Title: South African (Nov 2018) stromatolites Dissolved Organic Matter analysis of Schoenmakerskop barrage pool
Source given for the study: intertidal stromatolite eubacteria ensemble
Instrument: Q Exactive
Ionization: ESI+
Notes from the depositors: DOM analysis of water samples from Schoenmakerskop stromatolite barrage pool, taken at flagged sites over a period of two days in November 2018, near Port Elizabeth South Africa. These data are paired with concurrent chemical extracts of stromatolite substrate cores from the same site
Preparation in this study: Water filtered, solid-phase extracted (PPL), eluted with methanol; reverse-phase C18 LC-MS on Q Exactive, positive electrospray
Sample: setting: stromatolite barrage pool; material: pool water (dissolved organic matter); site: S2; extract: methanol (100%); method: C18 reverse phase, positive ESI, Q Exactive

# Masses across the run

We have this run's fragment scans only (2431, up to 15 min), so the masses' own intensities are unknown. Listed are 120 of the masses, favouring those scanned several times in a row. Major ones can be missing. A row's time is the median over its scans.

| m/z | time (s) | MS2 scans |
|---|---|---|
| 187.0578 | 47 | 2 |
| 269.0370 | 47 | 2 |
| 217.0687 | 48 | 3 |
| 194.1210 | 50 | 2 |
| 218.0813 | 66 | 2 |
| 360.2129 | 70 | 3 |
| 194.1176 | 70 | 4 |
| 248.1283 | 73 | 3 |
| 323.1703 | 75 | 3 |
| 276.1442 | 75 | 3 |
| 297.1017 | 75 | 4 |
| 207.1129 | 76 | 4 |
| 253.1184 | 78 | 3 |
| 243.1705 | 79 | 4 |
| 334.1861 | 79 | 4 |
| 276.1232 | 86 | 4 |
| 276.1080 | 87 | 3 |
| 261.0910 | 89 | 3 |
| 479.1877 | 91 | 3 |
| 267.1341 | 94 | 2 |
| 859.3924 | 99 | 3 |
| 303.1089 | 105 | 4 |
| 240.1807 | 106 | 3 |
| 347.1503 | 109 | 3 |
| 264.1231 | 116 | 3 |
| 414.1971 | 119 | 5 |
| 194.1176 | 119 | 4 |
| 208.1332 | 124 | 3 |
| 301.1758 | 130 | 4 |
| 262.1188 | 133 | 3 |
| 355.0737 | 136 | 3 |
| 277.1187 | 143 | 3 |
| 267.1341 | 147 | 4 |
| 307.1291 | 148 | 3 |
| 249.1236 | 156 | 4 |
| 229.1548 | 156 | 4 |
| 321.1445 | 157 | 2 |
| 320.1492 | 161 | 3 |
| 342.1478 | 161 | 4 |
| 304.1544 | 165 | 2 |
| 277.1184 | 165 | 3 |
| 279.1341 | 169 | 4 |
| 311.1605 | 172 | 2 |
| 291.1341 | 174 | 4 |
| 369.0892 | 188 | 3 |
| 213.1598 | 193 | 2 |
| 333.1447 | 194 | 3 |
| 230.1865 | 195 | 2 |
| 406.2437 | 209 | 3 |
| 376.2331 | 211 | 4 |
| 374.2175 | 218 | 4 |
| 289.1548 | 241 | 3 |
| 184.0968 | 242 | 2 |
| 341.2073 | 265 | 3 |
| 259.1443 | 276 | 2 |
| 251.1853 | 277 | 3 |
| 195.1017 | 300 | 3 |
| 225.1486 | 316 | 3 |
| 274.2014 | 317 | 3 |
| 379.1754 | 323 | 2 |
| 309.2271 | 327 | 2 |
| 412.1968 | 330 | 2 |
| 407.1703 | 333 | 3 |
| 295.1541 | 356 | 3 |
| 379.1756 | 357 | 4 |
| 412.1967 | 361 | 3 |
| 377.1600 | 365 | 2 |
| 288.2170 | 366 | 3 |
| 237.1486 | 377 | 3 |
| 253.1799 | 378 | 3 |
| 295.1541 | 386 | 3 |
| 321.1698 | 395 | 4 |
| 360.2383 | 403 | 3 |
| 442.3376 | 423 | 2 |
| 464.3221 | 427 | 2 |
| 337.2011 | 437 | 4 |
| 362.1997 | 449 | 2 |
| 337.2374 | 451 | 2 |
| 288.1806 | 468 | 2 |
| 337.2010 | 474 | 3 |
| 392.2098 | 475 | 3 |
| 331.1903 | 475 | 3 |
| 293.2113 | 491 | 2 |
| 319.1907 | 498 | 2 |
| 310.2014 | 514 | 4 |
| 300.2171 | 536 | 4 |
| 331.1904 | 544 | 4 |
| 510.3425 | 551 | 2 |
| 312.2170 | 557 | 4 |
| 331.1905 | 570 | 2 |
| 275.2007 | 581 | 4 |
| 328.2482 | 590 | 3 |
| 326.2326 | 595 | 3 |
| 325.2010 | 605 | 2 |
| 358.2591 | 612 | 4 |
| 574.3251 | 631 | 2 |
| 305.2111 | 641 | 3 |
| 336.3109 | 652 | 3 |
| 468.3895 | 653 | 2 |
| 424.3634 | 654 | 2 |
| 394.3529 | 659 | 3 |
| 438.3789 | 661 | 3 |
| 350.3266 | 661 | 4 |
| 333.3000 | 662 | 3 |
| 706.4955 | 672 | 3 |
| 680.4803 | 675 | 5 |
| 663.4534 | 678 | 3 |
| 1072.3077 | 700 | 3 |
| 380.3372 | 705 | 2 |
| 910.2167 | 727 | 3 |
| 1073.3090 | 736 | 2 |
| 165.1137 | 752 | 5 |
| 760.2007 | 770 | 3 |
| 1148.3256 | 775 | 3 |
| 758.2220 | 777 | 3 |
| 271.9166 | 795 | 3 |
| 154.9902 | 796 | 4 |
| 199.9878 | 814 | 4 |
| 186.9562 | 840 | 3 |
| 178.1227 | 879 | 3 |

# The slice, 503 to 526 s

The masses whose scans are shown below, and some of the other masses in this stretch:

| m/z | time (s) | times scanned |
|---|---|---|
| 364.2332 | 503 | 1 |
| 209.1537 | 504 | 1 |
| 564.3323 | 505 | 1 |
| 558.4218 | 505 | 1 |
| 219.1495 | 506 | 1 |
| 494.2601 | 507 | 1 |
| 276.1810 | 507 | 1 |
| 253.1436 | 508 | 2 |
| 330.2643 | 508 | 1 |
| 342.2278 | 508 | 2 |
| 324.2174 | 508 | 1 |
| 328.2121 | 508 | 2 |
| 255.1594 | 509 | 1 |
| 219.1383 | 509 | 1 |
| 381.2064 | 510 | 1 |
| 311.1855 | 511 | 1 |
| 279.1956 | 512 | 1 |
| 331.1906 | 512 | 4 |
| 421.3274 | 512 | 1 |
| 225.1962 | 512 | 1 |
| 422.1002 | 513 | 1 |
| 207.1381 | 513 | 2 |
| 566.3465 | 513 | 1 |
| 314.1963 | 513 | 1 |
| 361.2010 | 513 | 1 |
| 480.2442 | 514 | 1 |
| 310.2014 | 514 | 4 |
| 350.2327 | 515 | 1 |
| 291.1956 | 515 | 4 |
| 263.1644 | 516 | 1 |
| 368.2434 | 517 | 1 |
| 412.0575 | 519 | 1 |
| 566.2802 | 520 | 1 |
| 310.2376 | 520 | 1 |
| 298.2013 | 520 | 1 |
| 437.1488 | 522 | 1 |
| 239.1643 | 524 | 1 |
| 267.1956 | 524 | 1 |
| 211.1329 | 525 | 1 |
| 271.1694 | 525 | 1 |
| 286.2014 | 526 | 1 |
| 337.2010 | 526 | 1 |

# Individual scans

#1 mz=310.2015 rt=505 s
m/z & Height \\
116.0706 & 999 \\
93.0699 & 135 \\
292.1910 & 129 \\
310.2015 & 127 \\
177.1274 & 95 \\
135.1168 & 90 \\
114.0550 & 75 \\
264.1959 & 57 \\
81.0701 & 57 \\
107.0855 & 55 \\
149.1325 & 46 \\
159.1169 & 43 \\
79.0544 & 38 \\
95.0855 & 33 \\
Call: The ion is C17H28NO4+. Likely class: Carboxylic acids and derivatives.
Fragment ions:
- 310.2015: precursor
- 292.1910: C17H26NO3+ (H2O lost)
- 264.1959: C16H26NO2+ (CH2O2 lost)
- 177.1274: C12H17O+
- 159.1169: C12H15+
- 149.1325: C11H17+
- 135.1168: C10H15+
- 116.0706: C5H10NO2+
- 114.0550: C5H8NO2+
- 107.0855: C8H11+
- 93.0699: C7H9+
- 81.0701: C6H9+

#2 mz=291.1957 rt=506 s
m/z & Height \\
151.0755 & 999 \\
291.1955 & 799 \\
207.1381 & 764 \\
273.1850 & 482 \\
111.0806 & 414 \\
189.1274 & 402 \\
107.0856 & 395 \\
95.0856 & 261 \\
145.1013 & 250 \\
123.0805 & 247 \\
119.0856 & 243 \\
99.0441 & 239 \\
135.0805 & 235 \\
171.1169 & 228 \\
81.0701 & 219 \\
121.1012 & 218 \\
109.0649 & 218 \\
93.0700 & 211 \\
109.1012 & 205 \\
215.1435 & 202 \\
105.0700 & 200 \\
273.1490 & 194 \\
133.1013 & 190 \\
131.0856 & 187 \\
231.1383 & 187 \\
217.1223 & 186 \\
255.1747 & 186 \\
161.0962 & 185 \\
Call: The ion is C18H27O3+.
Fragment ions:
- 291.1955: precursor
- 273.1850: C18H25O2+ (H2O lost)
- 255.1747: C18H23O+ (2 H2O lost)
- 231.1383: C15H19O2+ (C3H8O lost)
- 217.1223: C14H17O2+ (C4H10O lost)
- 215.1435: C15H19O+ (C3H8O2 lost)
- 207.1381: C13H19O2+ (C5H8O lost)
- 189.1274: C13H17O+
- 171.1169: C13H15+
- 161.0962: C11H13O+
- 151.0755: C9H11O2+
- 145.1013: C11H13+
- 135.0805: C9H11O+
- 133.1013: C10H13+
- 131.0856: C10H11+
- 123.0805: C8H11O+
- 119.0856: C9H11+
- 111.0806: C7H11O+
- 109.1012: C8H13+
- 109.0649: C7H9O+
- 107.0856: C8H11+
- 105.0700: C8H9+
- 99.0441: C5H7O2+
- 95.0856: C7H11+
- 93.0700: C7H9+
- 81.0701: C6H9+

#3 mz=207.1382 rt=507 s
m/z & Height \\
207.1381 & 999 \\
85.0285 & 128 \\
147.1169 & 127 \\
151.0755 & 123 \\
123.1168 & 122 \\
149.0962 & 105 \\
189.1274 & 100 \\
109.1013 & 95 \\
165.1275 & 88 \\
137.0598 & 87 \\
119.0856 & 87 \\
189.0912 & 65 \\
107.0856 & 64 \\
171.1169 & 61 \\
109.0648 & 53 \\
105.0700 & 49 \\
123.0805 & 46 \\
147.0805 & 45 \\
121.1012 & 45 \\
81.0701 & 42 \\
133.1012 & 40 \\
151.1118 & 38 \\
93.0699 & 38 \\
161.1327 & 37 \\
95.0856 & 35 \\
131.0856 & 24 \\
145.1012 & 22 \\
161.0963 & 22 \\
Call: The ion is C13H19O2+.
Fragment ions:
- 207.1381: precursor
- 189.1274: C13H17O+ (H2O lost)
- 171.1169: C13H15+ (2 H2O lost)
- 165.1275: C11H17O+ (C2H2O lost)
- 161.1327: C12H17+ (CH2O2 lost)
- 161.0963: C11H13O+ (C2H6O lost)
- 151.1118: C10H15O+ (C3H4O lost)
- 151.0755: C9H11O2+ (C4H8 lost)
- 149.0962: C10H13O+ (C3H6O lost)
- 147.1169: C11H15+ (C2H4O2 lost)
- 147.0805: C10H11O+ (C3H8O lost)
- 145.1012: C11H13+ (C2H6O2 lost)
- 137.0598: C8H9O2+ (C5H10 lost)
- 133.1012: C10H13+ (C3H6O2 lost)
- 131.0856: C10H11+ (C3H8O2 lost)
- 123.1168: C9H15+ (C4H4O2 lost)
- 123.0805: C8H11O+ (C5H8O lost)
- 119.0856: C9H11+ (C4H8O2 lost)
- 109.1013: C8H13+ (C5H6O2 lost)
- 109.0648: C7H9O+ (C6H10O lost)
- 107.0856: C8H11+
- 105.0700: C8H9+
- 95.0856: C7H11+
- 93.0699: C7H9+
- 85.0285: C4H5O2+
- 81.0701: C6H9+

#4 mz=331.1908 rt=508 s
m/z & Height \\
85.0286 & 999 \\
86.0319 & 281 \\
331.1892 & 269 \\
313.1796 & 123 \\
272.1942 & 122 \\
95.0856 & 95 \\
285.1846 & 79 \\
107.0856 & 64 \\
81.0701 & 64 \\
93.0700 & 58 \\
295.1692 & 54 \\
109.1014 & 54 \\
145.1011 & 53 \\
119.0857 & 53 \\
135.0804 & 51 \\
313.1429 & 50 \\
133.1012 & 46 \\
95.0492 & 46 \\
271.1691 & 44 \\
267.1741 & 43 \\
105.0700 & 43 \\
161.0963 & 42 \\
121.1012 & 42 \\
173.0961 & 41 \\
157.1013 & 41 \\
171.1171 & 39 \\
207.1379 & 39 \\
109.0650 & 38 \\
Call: The ion is C20H27O4+.
Fragment ions:
- 331.1892: precursor
- 313.1796: C20H25O3+ (H2O lost)
- 295.1692: C20H23O2+ (2 H2O lost)
- 285.1846: C19H25O2+ (CH2O2 lost)
- 271.1691: C18H23O2+ (C2H4O2 lost)
- 267.1741: C19H23O+ (CH2O2 + H2O lost)
- 173.0961: C12H13O+
- 161.0963: C11H13O+
- 157.1013: C12H13+
- 145.1011: C11H13+
- 135.0804: C9H11O+
- 133.1012: C10H13+
- 119.0857: C9H11+
- 109.1014: C8H13+
- 107.0856: C8H11+
- 105.0700: C8H9+
- 95.0856: C7H11+
- 95.0492: C6H7O+
- 93.0700: C7H9+
- 85.0286: C4H5O2+
- 81.0701: C6H9+

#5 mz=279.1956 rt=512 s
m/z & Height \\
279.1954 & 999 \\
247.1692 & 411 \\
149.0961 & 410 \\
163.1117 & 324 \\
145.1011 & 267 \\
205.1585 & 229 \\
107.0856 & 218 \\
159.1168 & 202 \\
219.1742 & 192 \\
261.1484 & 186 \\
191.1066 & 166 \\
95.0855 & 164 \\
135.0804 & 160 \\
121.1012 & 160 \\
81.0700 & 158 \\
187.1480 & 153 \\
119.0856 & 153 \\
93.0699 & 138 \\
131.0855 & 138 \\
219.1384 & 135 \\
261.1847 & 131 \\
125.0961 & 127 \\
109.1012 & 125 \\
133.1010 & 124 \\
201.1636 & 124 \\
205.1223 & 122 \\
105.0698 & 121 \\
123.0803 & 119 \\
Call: The ion is C17H27O3+.
Fragment ions:
- 279.1954: precursor
- 261.1847: C17H25O2+ (H2O lost)
- 247.1692: C16H23O2+ (CH4O lost)
- 219.1742: C15H23O+ (C2H4O2 lost)
- 219.1384: C14H19O2+ (C3H8O lost)
- 205.1585: C14H21O+ (C3H6O2 lost)
- 205.1223: C13H17O2+ (C4H10O lost)
- 201.1636: C15H21+ (C2H6O3 lost)
- 191.1066: C12H15O2+ (C5H12O lost)
- 187.1480: C14H19+ (C3H8O3 lost)
- 163.1117: C11H15O+
- 159.1168: C12H15+
- 149.0961: C10H13O+
- 145.1011: C11H13+
- 135.0804: C9H11O+
- 133.1010: C10H13+
- 131.0855: C10H11+
- 125.0961: C8H13O+
- 123.0803: C8H11O+
- 119.0856: C9H11+
- 109.1012: C8H13+
- 107.0856: C8H11+
- 105.0698: C8H9+
- 95.0855: C7H11+
- 93.0699: C7H9+
- 81.0700: C6H9+

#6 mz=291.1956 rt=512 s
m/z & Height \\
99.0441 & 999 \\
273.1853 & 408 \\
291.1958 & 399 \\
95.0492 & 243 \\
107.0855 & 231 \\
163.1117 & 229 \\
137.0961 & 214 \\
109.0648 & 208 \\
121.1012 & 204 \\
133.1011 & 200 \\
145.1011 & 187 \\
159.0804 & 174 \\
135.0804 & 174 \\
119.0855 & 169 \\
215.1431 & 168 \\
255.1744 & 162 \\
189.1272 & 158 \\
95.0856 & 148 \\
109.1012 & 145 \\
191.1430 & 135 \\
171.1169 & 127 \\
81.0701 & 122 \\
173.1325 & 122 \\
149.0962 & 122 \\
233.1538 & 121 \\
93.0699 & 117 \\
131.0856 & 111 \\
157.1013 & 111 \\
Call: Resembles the [M+H]+ spectrum of nandrolone (CC12CCC3C4=C(CCC3C1CCC2O)CC(=O)CC4, m/z 275.2006); the precursor differs by +O. Formula C18H26O3, [M+H]+. Treat the relationship as a lead only.
Fragment ions:
- 291.1958: precursor
- 273.1853: C18H25O2+ (H2O lost)
- 255.1744: C18H23O+ (2 H2O lost)
- 215.1431: C15H19O+ (C3H8O2 lost)
- 191.1430: C13H19O+
- 171.1169: C13H15+
- 163.1117: C11H15O+
- 159.0804: C11H11O+
- 157.1013: C12H13+
- 149.0962: C10H13O+
- 145.1011: C11H13+
- 137.0961: C9H13O+
- 135.0804: C9H11O+
- 133.1011: C10H13+
- 131.0856: C10H11+
- 119.0855: C9H11+
- 109.1012: C8H13+
- 109.0648: C7H9O+
- 107.0855: C8H11+
- 99.0441: C5H7O2+
- 95.0856: C7H11+
- 95.0492: C6H7O+
- 93.0699: C7H9+
- 81.0701: C6H9+

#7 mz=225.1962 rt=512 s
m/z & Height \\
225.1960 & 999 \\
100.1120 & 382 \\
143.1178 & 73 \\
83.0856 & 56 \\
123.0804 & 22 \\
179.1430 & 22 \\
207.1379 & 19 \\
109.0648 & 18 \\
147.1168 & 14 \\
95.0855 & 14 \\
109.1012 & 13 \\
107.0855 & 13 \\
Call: Dicyclohexylurea, O=C(NC1CCCCC1)NC1CCCCC1; C13H24N2O, [M+H]+. No standard was run. Likely class: Organic carbonic acids and derivatives.
Fragment ions:
- 225.1960: precursor
- 179.1430: C12H19O+ (CH6N2 lost)
- 143.1178: C7H15N2O+ (C6H10 lost)
- 123.0804: C8H11O+
- 109.0648: C7H9O+
- 100.1120: C6H14N+
- 83.0856: C6H11+
Candidates for C13H24N2O [M+H]+, with the chance of each:
- Dicyclohexylurea, O=C(NC1CCCCC1)NC1CCCCC1 (0.93)
- other (0.07)

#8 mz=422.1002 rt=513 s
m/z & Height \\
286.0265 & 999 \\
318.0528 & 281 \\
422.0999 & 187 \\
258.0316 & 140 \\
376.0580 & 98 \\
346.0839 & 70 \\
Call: C20H20ClNO7, seen as [M+H]+. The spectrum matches O-Des[2-aminoethyl]-O-carboxymethyl dehydroamlodipine, CCOC(=O)c1c(COCC(=O)O)nc(C)c(C(=O)OC)c1-c1ccccc1Cl (MSI level 2).
Fragment ions:
- 422.0999: precursor
- 376.0580: C18H15ClNO6+ (C2H6O lost)
- 346.0839: C18H17ClNO4+ (C2H4O3 lost)
- 318.0528: C16H13ClNO4+
- 286.0265: C15H9ClNO3+

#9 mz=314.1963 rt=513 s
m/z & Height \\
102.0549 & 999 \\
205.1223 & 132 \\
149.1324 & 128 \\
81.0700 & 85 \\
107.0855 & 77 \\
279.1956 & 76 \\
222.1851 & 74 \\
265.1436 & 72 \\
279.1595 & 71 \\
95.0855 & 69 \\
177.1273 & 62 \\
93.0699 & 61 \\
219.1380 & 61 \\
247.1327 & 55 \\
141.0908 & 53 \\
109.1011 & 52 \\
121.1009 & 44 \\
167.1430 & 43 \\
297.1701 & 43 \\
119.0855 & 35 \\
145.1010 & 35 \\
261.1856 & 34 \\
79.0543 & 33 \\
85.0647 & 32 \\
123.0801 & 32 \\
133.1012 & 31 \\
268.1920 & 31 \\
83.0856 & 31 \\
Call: The ion is C16H28NO5+.
Fragment ions:
- 297.1701: C16H25O5+ (NH3 lost)
- 279.1595: C16H23O4+ (H2O + NH3 lost)
- 265.1436: C15H21O4+
- 247.1327: C15H19O3+
- 222.1851: C14H24NO+ (C2H4O4 lost)
- 219.1380: C14H19O2+
- 205.1223: C13H17O2+
- 177.1273: C12H17O+
- 167.1430: C11H19O+
- 149.1324: C11H17+
- 141.0908: C8H13O2+
- 109.1011: C8H13+
- 107.0855: C8H11+
- 95.0855: C7H11+
- 93.0699: C7H9+
- 81.0700: C6H9+

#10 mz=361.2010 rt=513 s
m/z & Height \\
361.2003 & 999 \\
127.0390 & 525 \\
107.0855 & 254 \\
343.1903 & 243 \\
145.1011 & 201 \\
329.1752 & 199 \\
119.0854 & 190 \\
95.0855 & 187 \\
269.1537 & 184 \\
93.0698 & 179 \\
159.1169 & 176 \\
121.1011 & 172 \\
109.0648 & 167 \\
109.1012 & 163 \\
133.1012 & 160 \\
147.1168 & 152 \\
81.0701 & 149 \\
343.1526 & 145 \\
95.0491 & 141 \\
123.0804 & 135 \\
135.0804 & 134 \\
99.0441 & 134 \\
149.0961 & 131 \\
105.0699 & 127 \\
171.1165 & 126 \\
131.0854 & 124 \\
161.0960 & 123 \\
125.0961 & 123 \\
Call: The ion is C21H29O5+.
Fragment ions:
- 361.2003: precursor
- 343.1903: C21H27O4+ (H2O lost)
- 329.1752: C20H25O4+ (CH4O lost)
- 269.1537: C18H21O2+ (C3H8O3 lost)
- 171.1165: C13H15+
- 161.0960: C11H13O+
- 159.1169: C12H15+
- 149.0961: C10H13O+
- 147.1168: C11H15+
- 145.1011: C11H13+
- 135.0804: C9H11O+
- 133.1012: C10H13+
- 131.0854: C10H11+
- 127.0390: C6H7O3+
- 125.0961: C8H13O+
- 123.0804: C8H11O+
- 119.0854: C9H11+
- 109.1012: C8H13+
- 109.0648: C7H9O+
- 107.0855: C8H11+
- 105.0699: C8H9+
- 99.0441: C5H7O2+
- 95.0855: C7H11+
- 95.0491: C6H7O+
- 93.0698: C7H9+
- 81.0701: C6H9+

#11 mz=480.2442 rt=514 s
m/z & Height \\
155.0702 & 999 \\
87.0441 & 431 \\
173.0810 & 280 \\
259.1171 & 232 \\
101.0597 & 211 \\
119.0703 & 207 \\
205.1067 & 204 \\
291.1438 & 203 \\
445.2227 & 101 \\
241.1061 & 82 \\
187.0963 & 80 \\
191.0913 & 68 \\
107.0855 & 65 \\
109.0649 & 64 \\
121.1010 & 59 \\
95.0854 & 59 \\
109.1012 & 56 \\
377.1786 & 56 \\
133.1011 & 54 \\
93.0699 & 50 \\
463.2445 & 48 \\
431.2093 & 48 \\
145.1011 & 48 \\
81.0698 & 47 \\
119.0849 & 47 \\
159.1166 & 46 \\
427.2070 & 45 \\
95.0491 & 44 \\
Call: Ion C21H38NO11+, likely [M+NH4]+ of C21H34O11; structure open. Likely class: Carboxylic acids and derivatives.
Fragment ions:
- 291.1438: C13H23O7+
- 259.1171: C12H19O6+
- 241.1061: C12H17O5+
- 205.1067: C9H17O5+
- 191.0913: C8H15O5+
- 187.0963: C9H15O4+
- 173.0810: C8H13O4+
- 159.1166: C12H15+
- 155.0702: C8H11O3+
- 145.1011: C11H13+
- 133.1011: C10H13+
- 119.0849: C9H11+
- 119.0703: C5H11O3+
- 109.1012: C8H13+
- 109.0649: C7H9O+
- 107.0855: C8H11+
- 101.0597: C5H9O2+
- 95.0854: C7H11+
- 95.0491: C6H7O+
- 93.0699: C7H9+
- 87.0441: C4H7O2+
- 81.0698: C6H9+
Candidates for C21H34O11 [M+NH4]+, with the chance of each:
- COC(=O)CC(C)OC(=O)CC(C)OC(=O)CC(C)OC(=O)CC(C)OC(=O)CC(C)O (in silico) (0.18)
- other (0.82)

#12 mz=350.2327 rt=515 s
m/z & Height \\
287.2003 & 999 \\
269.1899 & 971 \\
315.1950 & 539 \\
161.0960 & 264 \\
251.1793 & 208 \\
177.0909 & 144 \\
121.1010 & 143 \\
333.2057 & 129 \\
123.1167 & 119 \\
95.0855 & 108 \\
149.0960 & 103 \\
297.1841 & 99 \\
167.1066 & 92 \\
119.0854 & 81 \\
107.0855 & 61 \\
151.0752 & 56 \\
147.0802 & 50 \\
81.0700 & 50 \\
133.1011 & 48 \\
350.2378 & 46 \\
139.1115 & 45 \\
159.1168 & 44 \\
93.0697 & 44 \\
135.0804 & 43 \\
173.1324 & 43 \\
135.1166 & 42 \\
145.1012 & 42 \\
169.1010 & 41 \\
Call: Ion C20H32NO4+, likely [M+NH4]+ of C20H28O4; structure open.
Fragment ions:
- 333.2057: C20H29O4+ (NH3 lost)
- 315.1950: C20H27O3+ (H2O + NH3 lost)
- 297.1841: C20H25O2+ (2 H2O + NH3 lost)
- 287.2003: C19H27O2+ (CH5NO2 lost)
- 269.1899: C19H25O+
- 251.1793: C19H23+
- 177.0909: C11H13O2+
- 173.1324: C13H17+
- 169.1010: C13H13+
- 167.1066: C10H15O2+
- 161.0960: C11H13O+
- 159.1168: C12H15+
- 151.0752: C9H11O2+
- 149.0960: C10H13O+
- 147.0802: C10H11O+
- 145.1012: C11H13+
- 139.1115: C9H15O+
- 135.1166: C10H15+
- 135.0804: C9H11O+
- 133.1011: C10H13+
- 123.1167: C9H15+
- 119.0854: C9H11+
- 107.0855: C8H11+
- 95.0855: C7H11+
- 93.0697: C7H9+
- 81.0700: C6H9+

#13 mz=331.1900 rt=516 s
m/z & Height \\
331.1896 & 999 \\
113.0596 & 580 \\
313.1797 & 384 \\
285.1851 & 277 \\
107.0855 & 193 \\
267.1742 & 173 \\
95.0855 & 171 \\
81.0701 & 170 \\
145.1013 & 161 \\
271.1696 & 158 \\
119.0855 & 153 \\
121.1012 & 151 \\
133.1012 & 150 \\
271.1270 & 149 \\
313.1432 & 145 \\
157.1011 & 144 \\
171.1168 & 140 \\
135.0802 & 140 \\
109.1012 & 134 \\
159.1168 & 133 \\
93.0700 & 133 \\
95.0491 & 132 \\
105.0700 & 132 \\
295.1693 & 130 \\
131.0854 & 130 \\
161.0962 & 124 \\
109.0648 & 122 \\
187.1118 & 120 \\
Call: The ion is C20H27O4+.
Fragment ions:
- 331.1896: precursor
- 313.1797: C20H25O3+ (H2O lost)
- 295.1693: C20H23O2+ (2 H2O lost)
- 285.1851: C19H25O2+ (CH2O2 lost)
- 271.1696: C18H23O2+ (C2H4O2 lost)
- 267.1742: C19H23O+ (CH2O2 + H2O lost)
- 187.1118: C13H15O+
- 171.1168: C13H15+
- 161.0962: C11H13O+
- 159.1168: C12H15+
- 157.1011: C12H13+
- 145.1013: C11H13+
- 135.0802: C9H11O+
- 133.1012: C10H13+
- 131.0854: C10H11+
- 119.0855: C9H11+
- 113.0596: C6H9O2+
- 109.1012: C8H13+
- 109.0648: C7H9O+
- 107.0855: C8H11+
- 105.0700: C8H9+
- 95.0855: C7H11+
- 95.0491: C6H7O+
- 93.0700: C7H9+
- 81.0701: C6H9+

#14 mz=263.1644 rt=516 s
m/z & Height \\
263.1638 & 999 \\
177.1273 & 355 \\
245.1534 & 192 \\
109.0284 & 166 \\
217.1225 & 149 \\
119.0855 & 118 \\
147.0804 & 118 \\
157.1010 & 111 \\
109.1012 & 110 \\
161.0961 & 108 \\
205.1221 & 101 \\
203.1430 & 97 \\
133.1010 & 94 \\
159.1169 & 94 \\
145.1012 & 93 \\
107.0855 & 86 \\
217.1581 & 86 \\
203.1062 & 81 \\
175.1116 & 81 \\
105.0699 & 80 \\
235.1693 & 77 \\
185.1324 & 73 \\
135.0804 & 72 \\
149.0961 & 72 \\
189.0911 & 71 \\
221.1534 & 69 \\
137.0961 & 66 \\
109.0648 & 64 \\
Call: The ion is C16H23O3+.
Fragment ions:
- 263.1638: precursor
- 245.1534: C16H21O2+ (H2O lost)
- 235.1693: C15H23O2+ (CO lost)
- 221.1534: C14H21O2+ (C2H2O lost)
- 217.1581: C15H21O+ (CH2O2 lost)
- 217.1225: C14H17O2+ (C2H6O lost)
- 205.1221: C13H17O2+ (C3H6O lost)
- 203.1430: C14H19O+ (C2H4O2 lost)
- 203.1062: C13H15O2+ (C3H8O lost)
- 189.0911: C12H13O2+ (C4H10O lost)
- 185.1324: C14H17+ (C2H6O3 lost)
- 177.1273: C12H17O+ (C4H6O2 lost)
- 175.1116: C12H15O+ (C4H8O2 lost)
- 161.0961: C11H13O+
- 159.1169: C12H15+
- 157.1010: C12H13+
- 149.0961: C10H13O+
- 147.0804: C10H11O+
- 145.1012: C11H13+
- 137.0961: C9H13O+
- 135.0804: C9H11O+
- 133.1010: C10H13+
- 119.0855: C9H11+
- 109.1012: C8H13+
- 109.0648: C7H9O+
- 109.0284: C6H5O2+
- 107.0855: C8H11+
- 105.0699: C8H9+

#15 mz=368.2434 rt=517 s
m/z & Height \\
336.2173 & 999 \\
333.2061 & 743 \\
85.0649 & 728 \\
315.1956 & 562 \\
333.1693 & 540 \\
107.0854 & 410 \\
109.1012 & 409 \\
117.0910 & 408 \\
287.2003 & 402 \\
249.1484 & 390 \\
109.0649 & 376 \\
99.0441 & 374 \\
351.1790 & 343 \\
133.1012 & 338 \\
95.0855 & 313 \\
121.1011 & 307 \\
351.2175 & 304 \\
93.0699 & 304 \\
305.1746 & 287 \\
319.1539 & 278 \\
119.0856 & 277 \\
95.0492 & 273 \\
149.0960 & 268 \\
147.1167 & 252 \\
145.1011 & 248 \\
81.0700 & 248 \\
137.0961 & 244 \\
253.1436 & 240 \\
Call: The ion is C20H34NO5+.
Fragment ions:
- 351.2175: C20H31O5+ (NH3 lost)
- 336.2173: C19H30NO4+ (CH4O lost)
- 333.2061: C20H29O4+ (H2O + NH3 lost)
- 315.1956: C20H27O3+ (2 H2O + NH3 lost)
- 305.1746: C18H25O4+
- 287.2003: C19H27O2+
- 253.1436: C14H21O4+
- 249.1484: C15H21O3+
- 149.0960: C10H13O+
- 147.1167: C11H15+
- 145.1011: C11H13+
- 137.0961: C9H13O+
- 133.1012: C10H13+
- 119.0856: C9H11+
- 117.0910: C6H13O2+
- 109.1012: C8H13+
- 109.0649: C7H9O+
- 107.0854: C8H11+
- 99.0441: C5H7O2+
- 95.0855: C7H11+
- 95.0492: C6H7O+
- 93.0699: C7H9+
- 85.0649: C5H9O+
- 81.0700: C6H9+

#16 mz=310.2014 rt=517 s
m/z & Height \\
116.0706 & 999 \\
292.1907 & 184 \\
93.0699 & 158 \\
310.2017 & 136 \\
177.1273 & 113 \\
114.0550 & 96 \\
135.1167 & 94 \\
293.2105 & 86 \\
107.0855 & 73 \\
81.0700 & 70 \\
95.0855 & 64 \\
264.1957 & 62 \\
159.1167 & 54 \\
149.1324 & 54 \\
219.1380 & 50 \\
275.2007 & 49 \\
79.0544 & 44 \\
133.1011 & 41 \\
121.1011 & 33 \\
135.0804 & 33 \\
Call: The ion is C17H28NO4+. Likely class: Carboxylic acids and derivatives.
Fragment ions:
- 310.2017: precursor
- 292.1907: C17H26NO3+ (H2O lost)
- 264.1957: C16H26NO2+ (CH2O2 lost)
- 219.1380: C14H19O2+ (C3H9NO2 lost)
- 177.1273: C12H17O+
- 159.1167: C12H15+
- 149.1324: C11H17+
- 135.1167: C10H15+
- 133.1011: C10H13+
- 116.0706: C5H10NO2+
- 114.0550: C5H8NO2+
- 107.0855: C8H11+
- 95.0855: C7H11+
- 93.0699: C7H9+
- 81.0700: C6H9+
- 79.0544: C6H7+

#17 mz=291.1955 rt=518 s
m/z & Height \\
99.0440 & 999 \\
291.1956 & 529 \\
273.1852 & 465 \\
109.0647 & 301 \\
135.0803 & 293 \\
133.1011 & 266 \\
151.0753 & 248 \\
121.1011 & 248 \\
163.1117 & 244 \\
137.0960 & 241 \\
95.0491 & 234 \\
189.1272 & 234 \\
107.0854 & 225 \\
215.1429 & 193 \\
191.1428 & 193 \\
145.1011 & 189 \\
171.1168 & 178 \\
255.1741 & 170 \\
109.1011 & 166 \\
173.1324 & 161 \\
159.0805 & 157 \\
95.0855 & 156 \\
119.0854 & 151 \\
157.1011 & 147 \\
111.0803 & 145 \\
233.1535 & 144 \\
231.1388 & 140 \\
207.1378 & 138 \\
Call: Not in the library, but it fragments like nandrolone (CC12CCC3C4=C(CCC3C1CCC2O)CC(=O)CC4) offset by +15.9949 = +O. So [M+H]+ of C18H26O3. The scaffold is a hypothesis.
Fragment ions:
- 291.1956: precursor
- 273.1852: C18H25O2+ (H2O lost)
- 255.1741: C18H23O+ (2 H2O lost)
- 215.1429: C15H19O+ (C3H8O2 lost)
- 191.1428: C13H19O+
- 171.1168: C13H15+
- 163.1117: C11H15O+
- 159.0805: C11H11O+
- 157.1011: C12H13+
- 151.0753: C9H11O2+
- 145.1011: C11H13+
- 137.0960: C9H13O+
- 135.0803: C9H11O+
- 133.1011: C10H13+
- 119.0854: C9H11+
- 111.0803: C7H11O+
- 109.1011: C8H13+
- 109.0647: C7H9O+
- 107.0854: C8H11+
- 99.0440: C5H7O2+
- 95.0855: C7H11+
- 95.0491: C6H7O+

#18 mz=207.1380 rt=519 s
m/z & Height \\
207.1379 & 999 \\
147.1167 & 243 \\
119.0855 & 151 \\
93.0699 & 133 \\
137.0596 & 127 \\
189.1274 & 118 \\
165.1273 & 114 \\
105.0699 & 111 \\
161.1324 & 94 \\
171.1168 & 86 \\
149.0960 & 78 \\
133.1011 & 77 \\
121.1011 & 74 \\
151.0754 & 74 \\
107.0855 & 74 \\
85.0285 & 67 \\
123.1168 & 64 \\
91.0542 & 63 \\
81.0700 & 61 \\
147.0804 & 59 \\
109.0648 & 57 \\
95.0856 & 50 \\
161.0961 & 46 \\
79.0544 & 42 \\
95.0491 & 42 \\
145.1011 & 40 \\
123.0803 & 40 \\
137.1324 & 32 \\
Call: The ion is C13H19O2+.
Fragment ions:
- 207.1379: precursor
- 189.1274: C13H17O+ (H2O lost)
- 171.1168: C13H15+ (2 H2O lost)
- 165.1273: C11H17O+ (C2H2O lost)
- 161.1324: C12H17+ (CH2O2 lost)
- 161.0961: C11H13O+ (C2H6O lost)
- 151.0754: C9H11O2+ (C4H8 lost)
- 149.0960: C10H13O+ (C3H6O lost)
- 147.1167: C11H15+ (C2H4O2 lost)
- 147.0804: C10H11O+ (C3H8O lost)
- 145.1011: C11H13+ (C2H6O2 lost)
- 137.1324: C10H17+ (C3H2O2 lost)
- 137.0596: C8H9O2+ (C5H10 lost)
- 133.1011: C10H13+ (C3H6O2 lost)
- 123.1168: C9H15+ (C4H4O2 lost)
- 123.0803: C8H11O+ (C5H8O lost)
- 119.0855: C9H11+ (C4H8O2 lost)
- 109.0648: C7H9O+ (C6H10O lost)
- 107.0855: C8H11+
- 105.0699: C8H9+
- 95.0856: C7H11+
- 95.0491: C6H7O+
- 93.0699: C7H9+
- 91.0542: C7H7+
- 85.0285: C4H5O2+
- 81.0700: C6H9+
- 79.0544: C6H7+

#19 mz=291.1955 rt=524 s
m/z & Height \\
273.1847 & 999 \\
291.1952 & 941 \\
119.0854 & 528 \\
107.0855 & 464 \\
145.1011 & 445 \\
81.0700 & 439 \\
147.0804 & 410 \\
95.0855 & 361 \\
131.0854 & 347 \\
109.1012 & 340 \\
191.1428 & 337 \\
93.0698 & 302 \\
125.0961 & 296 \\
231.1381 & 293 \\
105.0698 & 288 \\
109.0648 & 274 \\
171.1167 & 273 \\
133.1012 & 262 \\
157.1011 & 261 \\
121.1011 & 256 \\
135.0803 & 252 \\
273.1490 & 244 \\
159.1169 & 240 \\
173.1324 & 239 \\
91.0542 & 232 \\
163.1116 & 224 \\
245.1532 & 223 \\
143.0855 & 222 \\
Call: The ion is C18H27O3+.
Fragment ions:
- 291.1952: precursor
- 273.1847: C18H25O2+ (H2O lost)
- 245.1532: C16H21O2+ (C2H6O lost)
- 231.1381: C15H19O2+ (C3H8O lost)
- 191.1428: C13H19O+
- 173.1324: C13H17+
- 171.1167: C13H15+
- 163.1116: C11H15O+
- 159.1169: C12H15+
- 157.1011: C12H13+
- 147.0804: C10H11O+
- 145.1011: C11H13+
- 143.0855: C11H11+
- 135.0803: C9H11O+
- 133.1012: C10H13+
- 131.0854: C10H11+
- 125.0961: C8H13O+
- 119.0854: C9H11+
- 109.1012: C8H13+
- 109.0648: C7H9O+
- 107.0855: C8H11+
- 105.0698: C8H9+
- 95.0855: C7H11+
- 93.0698: C7H9+
- 91.0542: C7H7+
- 81.0700: C6H9+

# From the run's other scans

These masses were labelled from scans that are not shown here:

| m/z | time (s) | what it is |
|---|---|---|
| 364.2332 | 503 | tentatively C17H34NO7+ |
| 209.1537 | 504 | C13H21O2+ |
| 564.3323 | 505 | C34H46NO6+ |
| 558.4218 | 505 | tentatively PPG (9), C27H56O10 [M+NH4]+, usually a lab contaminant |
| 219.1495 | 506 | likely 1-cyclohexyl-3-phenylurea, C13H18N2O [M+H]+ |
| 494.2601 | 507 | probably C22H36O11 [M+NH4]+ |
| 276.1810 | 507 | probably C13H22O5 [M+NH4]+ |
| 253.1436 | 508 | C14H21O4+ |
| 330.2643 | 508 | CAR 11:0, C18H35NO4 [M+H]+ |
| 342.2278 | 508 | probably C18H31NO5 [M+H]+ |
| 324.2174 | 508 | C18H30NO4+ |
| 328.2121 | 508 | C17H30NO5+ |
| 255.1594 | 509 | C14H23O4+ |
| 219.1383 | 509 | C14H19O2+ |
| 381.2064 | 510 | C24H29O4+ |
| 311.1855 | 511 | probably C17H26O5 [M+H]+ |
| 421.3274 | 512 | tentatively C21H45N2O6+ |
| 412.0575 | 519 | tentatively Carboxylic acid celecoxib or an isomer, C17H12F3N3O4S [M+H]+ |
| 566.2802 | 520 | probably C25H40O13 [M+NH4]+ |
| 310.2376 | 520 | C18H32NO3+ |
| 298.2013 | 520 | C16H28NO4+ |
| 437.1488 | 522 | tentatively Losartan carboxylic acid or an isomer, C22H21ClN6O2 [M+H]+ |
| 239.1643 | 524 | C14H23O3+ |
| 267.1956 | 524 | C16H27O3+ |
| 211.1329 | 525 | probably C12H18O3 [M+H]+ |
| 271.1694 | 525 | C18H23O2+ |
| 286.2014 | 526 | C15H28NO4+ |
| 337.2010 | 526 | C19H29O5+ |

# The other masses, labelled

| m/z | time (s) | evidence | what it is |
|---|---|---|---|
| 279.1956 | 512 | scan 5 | C17H27O3+ |
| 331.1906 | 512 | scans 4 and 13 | C20H27O4+ |
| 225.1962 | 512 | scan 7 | Dicyclohexylurea, C13H24N2O [M+H]+, usually a lab contaminant |
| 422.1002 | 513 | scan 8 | putatively O-Des[2-aminoethyl]-O-carboxymethyl dehydroamlodipine, C20H20ClNO7 [M+H]+ |
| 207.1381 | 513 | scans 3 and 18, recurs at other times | C13H19O2+ (perhaps background, or a peak's tail) |
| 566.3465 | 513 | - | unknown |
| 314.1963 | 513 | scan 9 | C16H28NO5+ |
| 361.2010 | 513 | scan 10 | C21H29O5+ |
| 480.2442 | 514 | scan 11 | probably C21H34O11 [M+NH4]+ |
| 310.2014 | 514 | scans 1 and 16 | C17H28NO4+ |
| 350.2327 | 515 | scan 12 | probably C20H28O4 [M+NH4]+ |
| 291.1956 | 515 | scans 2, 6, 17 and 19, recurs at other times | probably C18H26O3 [M+H]+ (perhaps background, or a peak's tail) |
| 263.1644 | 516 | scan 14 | C16H23O3+ |
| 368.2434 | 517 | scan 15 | C20H34NO5+ |